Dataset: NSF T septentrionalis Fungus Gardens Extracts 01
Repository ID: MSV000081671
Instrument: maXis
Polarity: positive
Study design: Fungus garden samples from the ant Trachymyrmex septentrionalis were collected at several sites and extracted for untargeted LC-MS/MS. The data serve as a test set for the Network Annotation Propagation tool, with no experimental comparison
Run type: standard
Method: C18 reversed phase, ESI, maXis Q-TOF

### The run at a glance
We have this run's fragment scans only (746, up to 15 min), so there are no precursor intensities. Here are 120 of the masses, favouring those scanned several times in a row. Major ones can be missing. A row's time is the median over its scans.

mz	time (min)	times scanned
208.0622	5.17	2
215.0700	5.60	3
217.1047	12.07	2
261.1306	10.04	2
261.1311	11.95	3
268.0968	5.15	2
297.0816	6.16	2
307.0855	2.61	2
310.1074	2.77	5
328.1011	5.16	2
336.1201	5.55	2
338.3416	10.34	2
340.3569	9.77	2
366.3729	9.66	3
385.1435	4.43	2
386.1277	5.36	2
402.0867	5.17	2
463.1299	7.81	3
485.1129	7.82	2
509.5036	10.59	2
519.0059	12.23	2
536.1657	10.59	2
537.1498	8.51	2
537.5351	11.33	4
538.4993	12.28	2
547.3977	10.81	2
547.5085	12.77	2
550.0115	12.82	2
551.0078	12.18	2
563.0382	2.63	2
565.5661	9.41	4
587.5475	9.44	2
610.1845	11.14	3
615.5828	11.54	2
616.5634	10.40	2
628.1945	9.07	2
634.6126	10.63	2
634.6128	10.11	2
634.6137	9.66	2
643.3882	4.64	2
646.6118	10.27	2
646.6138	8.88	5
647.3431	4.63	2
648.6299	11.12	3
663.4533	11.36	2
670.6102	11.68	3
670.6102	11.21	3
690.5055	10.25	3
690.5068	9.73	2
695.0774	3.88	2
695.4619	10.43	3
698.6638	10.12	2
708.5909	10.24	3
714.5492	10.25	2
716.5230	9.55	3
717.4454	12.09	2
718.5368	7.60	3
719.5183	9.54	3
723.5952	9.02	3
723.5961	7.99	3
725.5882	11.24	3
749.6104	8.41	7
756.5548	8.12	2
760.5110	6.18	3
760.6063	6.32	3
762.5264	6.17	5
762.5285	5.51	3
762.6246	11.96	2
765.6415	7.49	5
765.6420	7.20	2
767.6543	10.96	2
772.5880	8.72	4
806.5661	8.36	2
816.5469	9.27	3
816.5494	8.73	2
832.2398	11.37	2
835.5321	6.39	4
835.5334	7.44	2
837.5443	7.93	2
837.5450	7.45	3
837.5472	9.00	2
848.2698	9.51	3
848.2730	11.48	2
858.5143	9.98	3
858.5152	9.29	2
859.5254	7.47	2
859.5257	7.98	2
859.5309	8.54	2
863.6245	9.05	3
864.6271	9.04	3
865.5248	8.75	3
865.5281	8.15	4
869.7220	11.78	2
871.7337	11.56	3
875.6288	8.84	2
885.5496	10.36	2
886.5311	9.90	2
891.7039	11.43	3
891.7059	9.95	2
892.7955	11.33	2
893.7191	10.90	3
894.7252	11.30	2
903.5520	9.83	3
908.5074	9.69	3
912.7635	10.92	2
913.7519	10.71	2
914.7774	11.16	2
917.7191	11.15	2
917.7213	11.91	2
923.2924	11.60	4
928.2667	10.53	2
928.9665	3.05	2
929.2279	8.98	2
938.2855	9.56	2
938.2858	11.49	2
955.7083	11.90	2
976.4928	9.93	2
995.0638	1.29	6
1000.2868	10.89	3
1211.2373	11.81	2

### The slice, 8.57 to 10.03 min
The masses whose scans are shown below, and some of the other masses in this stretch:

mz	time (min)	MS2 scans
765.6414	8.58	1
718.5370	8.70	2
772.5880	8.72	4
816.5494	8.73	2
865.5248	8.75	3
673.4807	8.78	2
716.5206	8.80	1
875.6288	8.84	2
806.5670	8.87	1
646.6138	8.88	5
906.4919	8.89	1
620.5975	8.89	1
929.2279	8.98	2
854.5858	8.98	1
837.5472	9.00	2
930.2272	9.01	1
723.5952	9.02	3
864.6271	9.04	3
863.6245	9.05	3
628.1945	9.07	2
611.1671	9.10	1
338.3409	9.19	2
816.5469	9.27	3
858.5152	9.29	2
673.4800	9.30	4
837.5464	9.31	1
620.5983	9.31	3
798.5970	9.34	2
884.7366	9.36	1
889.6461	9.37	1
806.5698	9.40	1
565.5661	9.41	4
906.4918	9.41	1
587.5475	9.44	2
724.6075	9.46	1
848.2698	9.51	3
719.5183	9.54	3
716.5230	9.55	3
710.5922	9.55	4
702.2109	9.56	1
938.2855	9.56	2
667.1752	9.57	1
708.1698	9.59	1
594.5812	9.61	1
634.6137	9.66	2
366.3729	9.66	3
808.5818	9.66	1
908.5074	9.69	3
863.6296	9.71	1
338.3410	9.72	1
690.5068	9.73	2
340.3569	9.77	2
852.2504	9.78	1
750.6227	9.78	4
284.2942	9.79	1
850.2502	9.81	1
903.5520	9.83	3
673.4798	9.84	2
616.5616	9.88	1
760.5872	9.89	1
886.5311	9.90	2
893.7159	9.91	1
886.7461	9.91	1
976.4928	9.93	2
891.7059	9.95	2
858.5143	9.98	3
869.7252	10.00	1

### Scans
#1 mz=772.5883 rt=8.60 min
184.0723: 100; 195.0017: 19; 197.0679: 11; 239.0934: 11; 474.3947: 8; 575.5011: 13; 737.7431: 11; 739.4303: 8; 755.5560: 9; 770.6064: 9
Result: Tentative composition C43H83NO8P+. This scan alone may not settle the call. Estimated probability 0.70.
Peak formulas, by exact mass:
184.0723 = C5H15NO4P+
197.0679 = C9H11NO4+•
239.0934 = C15H13NO2+•
474.3947 = C30H52NO3+
575.5011 = C37H67O4+
755.5560 = C43H80O8P+ (loss of NH3)

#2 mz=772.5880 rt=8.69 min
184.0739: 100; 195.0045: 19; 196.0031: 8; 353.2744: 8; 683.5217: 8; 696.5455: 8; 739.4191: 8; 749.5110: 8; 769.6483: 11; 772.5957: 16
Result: Tentative composition C43H83NO8P+. This scan alone may not settle the call. Estimated probability 0.81.
Peak formulas, by exact mass:
184.0739 = C5H15NO4P+
195.0045 = C5H8O6P+

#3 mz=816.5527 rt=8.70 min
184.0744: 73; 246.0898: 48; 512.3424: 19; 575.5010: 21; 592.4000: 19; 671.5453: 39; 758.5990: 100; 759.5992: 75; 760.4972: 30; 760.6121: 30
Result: Tentative composition C47H79NO8P+.

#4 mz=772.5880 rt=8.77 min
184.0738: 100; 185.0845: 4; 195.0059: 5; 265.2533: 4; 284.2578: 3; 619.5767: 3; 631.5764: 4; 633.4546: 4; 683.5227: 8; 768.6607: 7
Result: Tentative composition C43H83NO8P+. This scan alone may not settle the call. Estimated probability 0.77.
Peak formulas, by exact mass:
184.0738 = C5H15NO4P+
195.0059 = C5H8O6P+
265.2533 = C18H33O+
631.5764 = C38H80O4P+

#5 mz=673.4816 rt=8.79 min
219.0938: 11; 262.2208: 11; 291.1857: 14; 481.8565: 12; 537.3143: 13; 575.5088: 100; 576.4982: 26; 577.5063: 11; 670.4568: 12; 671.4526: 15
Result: Tentative composition C37H70O8P+.

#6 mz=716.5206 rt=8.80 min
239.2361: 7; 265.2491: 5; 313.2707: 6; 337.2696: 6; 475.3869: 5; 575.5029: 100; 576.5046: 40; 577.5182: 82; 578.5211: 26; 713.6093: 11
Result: phosphatidylethanolamine; PE 34:2; C39H74NO8P; [M+H]+. Sum composition; the individual chains are not resolved.
Peak formulas, by exact mass:
239.2361 = C16H31O+
575.5029 = C37H67O4+
577.5182 = C37H69O4+

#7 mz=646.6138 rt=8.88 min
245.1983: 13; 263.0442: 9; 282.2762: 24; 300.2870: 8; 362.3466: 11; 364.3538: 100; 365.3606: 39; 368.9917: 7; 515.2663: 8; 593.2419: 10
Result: Tentative composition C42H80NO3+.

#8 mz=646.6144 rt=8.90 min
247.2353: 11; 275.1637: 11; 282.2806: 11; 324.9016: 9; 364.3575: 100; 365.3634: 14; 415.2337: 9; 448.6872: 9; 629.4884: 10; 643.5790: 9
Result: A weak lead: Cer 42:3;O2, C42H79NO3, [M+H]+. Estimated probability 0.57.
Peak formulas, by exact mass:
364.3575 = C24H46NO+

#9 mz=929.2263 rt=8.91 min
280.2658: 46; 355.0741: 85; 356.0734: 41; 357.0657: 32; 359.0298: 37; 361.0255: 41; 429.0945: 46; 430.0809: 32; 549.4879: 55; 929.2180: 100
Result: Reads as siloxane background ion. This scan alone may not settle the call. Estimated probability 0.93.

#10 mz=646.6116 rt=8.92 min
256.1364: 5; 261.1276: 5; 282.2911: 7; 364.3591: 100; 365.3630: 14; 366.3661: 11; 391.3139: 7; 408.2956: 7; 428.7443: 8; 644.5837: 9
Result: Tentative composition C42H80NO3+. This scan alone may not settle the call.

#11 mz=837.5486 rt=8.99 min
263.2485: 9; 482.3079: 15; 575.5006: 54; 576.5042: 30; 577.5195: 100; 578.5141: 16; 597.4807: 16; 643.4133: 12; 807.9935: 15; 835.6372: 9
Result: Ion C43H82O13P+, likely [M+H]+ of C43H81O13P; structure open. Estimated probability 0.74. Class: Glycerophospholipids.
Peak formulas, by exact mass:
575.5006 = C37H67O4+
577.5195 = C37H69O4+

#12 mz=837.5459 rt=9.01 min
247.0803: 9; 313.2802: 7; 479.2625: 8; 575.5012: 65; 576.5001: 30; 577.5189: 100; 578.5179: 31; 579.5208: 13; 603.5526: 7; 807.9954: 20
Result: Ion C43H82O13P+, likely [M+H]+ of C43H81O13P; structure open. Estimated probability 0.74. Class: Glycerophospholipids.
Peak formulas, by exact mass:
247.0803 = C10H15O7+
479.2625 = C19H44O11P+
575.5012 = C37H67O4+
577.5189 = C37H69O4+
603.5526 = C36H75O6+

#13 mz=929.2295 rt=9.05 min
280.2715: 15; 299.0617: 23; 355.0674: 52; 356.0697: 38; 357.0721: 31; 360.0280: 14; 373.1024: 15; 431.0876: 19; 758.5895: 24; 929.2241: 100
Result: Reads as siloxane background ion. Estimated probability 0.95.

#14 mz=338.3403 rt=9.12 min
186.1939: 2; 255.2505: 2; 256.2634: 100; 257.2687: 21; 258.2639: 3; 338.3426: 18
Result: Tentative composition C22H44NO+. Estimated probability 0.79.
Candidates for C22H43NO [M+H]+, with the chance of each:
N-cyclohexylhexadecanamide, CCCCCCCCCCCCCCCC(=O)NC1CCCCC1 0.22
none of these 0.78
Peak formulas, by exact mass:
256.2634 = C16H34NO+ (loss of C6H10)
338.3426 = precursor

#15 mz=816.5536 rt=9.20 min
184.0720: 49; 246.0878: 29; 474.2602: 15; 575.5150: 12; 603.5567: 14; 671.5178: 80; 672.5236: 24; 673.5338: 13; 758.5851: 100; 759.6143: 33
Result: Tentative composition C47H79NO8P+.

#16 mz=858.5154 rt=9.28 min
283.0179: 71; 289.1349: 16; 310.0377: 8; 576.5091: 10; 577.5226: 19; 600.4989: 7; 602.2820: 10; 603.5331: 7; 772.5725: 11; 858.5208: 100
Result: Probably PI 34:2, C43H79O13P, as [M+Na]+. What was isolated is the M+1 isotope of that ion. Estimated probability 0.83.

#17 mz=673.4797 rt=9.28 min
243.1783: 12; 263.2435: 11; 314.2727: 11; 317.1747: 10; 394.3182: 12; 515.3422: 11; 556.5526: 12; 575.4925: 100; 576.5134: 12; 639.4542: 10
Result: Composition C37H70O8P+; not identified further. This scan alone may not settle the call.

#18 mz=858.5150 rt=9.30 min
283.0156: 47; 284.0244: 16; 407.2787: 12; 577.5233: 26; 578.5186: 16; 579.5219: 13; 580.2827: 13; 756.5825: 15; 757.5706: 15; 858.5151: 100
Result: Tentative composition C43H79NaO13P+. What was isolated is the M+1 isotope of that ion.

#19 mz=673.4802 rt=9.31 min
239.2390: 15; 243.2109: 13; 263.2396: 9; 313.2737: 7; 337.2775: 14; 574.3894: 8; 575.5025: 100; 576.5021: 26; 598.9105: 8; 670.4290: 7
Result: Ion C37H70O8P+, likely [M+H]+ of C37H69O8P; structure open. Estimated probability 0.99. Class: Glycerophospholipids.
Peak formulas, by exact mass:
243.2109 = C18H27+
313.2737 = C19H37O3+
575.5025 = C37H67O4+ (loss of H3PO4)

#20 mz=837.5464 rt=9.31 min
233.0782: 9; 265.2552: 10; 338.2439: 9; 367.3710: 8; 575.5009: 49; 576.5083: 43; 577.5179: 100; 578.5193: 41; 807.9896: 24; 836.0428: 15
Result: Ion C43H82O13P+, likely [M+H]+ of C43H81O13P; structure open. Estimated probability 0.74. Class: Glycerophospholipids.
Peak formulas, by exact mass:
233.0782 = C6H18O7P+
575.5009 = C37H67O4+
576.5083 = C37H68O4+•
577.5179 = C37H69O4+

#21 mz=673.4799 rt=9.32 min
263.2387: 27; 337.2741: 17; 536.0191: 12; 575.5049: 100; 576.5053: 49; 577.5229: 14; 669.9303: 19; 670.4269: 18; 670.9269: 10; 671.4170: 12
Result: Ion C37H70O8P+, likely [M+H]+ of C37H69O8P; structure open.

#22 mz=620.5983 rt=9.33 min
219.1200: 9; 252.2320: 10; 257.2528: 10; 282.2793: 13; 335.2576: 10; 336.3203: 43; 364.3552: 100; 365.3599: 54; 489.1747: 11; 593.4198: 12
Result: Tentative composition C40H78NO3+.

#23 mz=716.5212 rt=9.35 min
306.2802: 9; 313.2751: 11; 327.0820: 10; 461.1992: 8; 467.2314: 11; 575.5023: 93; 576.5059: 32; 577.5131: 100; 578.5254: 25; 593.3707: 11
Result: Level 3: PE 34:2 | C39H74NO8P | [M+H]+.
Peak formulas, by exact mass:
306.2802 = C20H36NO+
313.2751 = C22H35N+•
575.5023 = C37H67O4+

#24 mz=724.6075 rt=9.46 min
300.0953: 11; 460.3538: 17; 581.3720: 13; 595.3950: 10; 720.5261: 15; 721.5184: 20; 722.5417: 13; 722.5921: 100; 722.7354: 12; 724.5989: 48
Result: Tentative composition C43H82NO7+.

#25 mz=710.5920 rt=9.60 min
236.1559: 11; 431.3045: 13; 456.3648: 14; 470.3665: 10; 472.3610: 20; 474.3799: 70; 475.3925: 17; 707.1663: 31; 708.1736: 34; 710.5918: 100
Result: Tentative composition C42H80NO7+.

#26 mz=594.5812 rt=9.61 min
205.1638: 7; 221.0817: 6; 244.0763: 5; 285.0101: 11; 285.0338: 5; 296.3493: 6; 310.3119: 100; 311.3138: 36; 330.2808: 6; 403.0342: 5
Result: Tentative composition C38H76NO3+.

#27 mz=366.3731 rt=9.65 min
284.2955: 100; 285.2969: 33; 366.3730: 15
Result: Tentatively N-cyclohexyloctadecanamide, CCCCCCCCCCCCCCCCCC(=O)NC1CCCCC1 or a related isomer (C24H47NO, [M+H]+). Estimated probability 0.66.
Peak formulas, by exact mass:
284.2955 = C18H38NO+ (loss of C6H10)
366.3730 = precursor

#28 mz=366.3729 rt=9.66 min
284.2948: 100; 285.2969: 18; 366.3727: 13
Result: Tentatively N-cyclohexyloctadecanamide, CCCCCCCCCCCCCCCCCC(=O)NC1CCCCC1 or a related isomer (C24H47NO, [M+H]+). Estimated probability 0.66.
Peak formulas, by exact mass:
284.2948 = C18H38NO+ (loss of C6H10)
366.3727 = precursor

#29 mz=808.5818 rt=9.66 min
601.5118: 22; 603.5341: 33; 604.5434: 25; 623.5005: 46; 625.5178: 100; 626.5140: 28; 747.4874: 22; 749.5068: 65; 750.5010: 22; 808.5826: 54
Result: Ion C44H84NNaO8P+, likely [M+Na]+ of C44H84NO8P; structure open. Estimated probability 0.83. Class: Glycerophospholipids.
Peak formulas, by exact mass:
749.5068 = C41H75NaO8P+ (loss of C3H9N)
750.5010 = C40H74NNaO8P+ (loss of C4H10)
808.5826 = precursor

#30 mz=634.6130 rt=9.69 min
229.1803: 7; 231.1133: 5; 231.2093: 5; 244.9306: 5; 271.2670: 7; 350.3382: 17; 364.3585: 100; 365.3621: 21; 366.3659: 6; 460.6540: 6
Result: Tentative composition C41H80NO3+. Estimated probability 0.57.
Peak formulas, by exact mass:
229.1803 = C13H25O3+
364.3585 = C24H46NO+

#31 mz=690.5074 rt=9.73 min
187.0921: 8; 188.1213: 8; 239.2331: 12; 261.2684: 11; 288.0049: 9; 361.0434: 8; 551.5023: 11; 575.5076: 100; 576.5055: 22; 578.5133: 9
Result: Composition C37H73NO8P+; not identified further. This scan alone may not settle the call.

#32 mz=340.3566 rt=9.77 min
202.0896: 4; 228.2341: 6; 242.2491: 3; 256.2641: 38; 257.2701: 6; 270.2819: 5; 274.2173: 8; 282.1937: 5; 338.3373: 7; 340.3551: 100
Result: Tentative composition C22H46NO+. This scan alone may not settle the call.

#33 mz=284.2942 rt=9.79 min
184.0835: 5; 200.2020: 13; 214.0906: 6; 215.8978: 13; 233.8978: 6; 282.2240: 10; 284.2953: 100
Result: Tentative composition C18H38NO+.

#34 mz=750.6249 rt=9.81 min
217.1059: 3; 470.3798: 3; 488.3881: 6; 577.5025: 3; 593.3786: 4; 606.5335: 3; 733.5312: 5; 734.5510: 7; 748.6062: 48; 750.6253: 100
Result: Tentative composition C45H84NO7+.

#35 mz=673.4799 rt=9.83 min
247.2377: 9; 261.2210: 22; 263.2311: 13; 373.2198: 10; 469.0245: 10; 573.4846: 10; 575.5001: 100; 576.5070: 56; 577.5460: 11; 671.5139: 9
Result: Ion C37H70O8P+, likely [M+H]+ of C37H69O8P; structure open. Estimated probability 0.99. Class: Glycerophospholipids.
Peak formulas, by exact mass:
261.2210 = C18H29O+
573.4846 = C37H65O4+
575.5001 = C37H67O4+ (loss of H3PO4)

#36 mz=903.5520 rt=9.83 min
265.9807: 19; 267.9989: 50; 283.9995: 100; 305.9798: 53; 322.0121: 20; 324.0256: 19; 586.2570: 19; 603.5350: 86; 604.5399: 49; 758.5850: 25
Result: Tentative composition C55H73N4O7+. What was isolated is the M+2 isotope of that ion.

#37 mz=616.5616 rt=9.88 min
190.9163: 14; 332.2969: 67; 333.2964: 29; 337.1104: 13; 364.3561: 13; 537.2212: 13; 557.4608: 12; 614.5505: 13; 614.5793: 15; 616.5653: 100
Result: Tentative composition C38H75NNaO3+. This ion alone may not settle the call.

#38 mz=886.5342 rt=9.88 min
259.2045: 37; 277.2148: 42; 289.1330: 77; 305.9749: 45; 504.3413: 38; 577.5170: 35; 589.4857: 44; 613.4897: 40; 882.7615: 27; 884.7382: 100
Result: Tentative composition C55H72N3O7+. This ion alone may not settle the call. Estimated probability 0.67.
Peak formulas, by exact mass:
259.2045 = C18H27O+
289.1330 = C19H17N2O+
504.3413 = C28H46N3O5+
589.4857 = C40H63NO2+•

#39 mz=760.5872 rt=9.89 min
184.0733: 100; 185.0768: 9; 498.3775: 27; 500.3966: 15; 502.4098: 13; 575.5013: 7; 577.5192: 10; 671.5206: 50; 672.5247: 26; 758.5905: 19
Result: [M+H]+ of PC 34:1, C42H82NO8P (rule-based lipid annotation). Sum composition; the individual chains are not resolved.
Peak formulas, by exact mass:
184.0733 = C5H15NO4P+
575.5013 = C37H67O4+
577.5192 = C37H69O4+
672.5247 = C42H73O4P+•

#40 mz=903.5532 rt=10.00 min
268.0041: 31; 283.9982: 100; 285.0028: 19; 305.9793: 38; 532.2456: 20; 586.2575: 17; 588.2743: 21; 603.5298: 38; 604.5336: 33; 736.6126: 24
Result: Tentative composition C55H73N4O7+. What was isolated is the M+2 isotope of that ion.

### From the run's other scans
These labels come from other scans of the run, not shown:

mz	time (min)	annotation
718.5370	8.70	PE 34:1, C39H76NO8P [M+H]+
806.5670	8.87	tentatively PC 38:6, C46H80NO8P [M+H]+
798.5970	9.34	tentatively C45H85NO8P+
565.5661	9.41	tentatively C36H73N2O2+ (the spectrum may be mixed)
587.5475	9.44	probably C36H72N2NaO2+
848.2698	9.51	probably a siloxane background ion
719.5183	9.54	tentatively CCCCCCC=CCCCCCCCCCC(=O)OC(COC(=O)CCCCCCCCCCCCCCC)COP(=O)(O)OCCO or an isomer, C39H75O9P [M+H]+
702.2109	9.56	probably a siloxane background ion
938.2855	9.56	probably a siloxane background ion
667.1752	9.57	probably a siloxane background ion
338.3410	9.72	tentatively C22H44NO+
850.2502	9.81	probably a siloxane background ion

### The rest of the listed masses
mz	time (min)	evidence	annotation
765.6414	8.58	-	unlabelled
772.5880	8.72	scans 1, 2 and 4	tentatively C43H83NO8P+
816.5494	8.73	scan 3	tentatively C47H79NO8P+
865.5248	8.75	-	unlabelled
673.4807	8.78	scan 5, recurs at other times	tentatively C37H70O8P+ (perhaps background, or a peak's tail)
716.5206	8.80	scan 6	PE 34:2, C39H74NO8P [M+H]+
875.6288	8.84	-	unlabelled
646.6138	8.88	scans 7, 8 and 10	tentatively Cer 42:3;O2, C42H79NO3 [M+H]+
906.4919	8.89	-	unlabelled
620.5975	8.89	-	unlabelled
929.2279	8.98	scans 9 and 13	probably a siloxane background ion
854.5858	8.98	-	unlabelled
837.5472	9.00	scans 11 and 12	probably C43H81O13P [M+H]+
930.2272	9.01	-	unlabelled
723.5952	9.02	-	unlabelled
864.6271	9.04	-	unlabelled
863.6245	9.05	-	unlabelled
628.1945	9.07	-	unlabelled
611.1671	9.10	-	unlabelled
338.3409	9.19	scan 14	tentatively C22H44NO+
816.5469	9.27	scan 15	tentatively C47H79NO8P+
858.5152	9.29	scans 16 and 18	perhaps an isotope peak of C43H79NaO13P+
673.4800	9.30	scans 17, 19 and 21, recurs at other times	probably C37H69O8P [M+H]+ (perhaps background, or a peak's tail)
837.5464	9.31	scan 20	probably C43H81O13P [M+H]+
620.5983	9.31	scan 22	tentatively C40H78NO3+
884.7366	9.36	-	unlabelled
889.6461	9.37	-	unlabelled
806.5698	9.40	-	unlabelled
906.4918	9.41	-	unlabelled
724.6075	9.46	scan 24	tentatively C43H82NO7+
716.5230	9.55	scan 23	PE 34:2, C39H74NO8P [M+H]+
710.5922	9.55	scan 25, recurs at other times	tentatively C42H80NO7+ (perhaps background, or a peak's tail)
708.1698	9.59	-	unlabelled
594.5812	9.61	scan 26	tentatively C38H76NO3+
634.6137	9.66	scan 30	tentatively C41H80NO3+
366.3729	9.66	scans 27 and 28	tentatively N-cyclohexyloctadecanamide or an isomer, C24H47NO [M+H]+, usually a lab contaminant
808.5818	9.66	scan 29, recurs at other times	probably C44H84NO8P [M+Na]+ (perhaps background, or a peak's tail)
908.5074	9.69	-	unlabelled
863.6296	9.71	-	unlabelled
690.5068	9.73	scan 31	probably C37H73NO8P+
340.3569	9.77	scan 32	tentatively C22H46NO+
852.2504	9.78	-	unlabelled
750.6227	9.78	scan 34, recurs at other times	tentatively C45H84NO7+ (perhaps background, or a peak's tail)
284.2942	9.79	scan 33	tentatively C18H38NO+
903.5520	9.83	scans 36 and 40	perhaps an isotope peak of C55H73N4O7+
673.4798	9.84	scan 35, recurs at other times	probably C37H69O8P [M+H]+ (perhaps background, or a peak's tail)
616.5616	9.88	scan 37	tentatively C38H75NNaO3+
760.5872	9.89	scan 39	PC 34:1, C42H82NO8P [M+H]+
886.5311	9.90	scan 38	tentatively C55H72N3O7+
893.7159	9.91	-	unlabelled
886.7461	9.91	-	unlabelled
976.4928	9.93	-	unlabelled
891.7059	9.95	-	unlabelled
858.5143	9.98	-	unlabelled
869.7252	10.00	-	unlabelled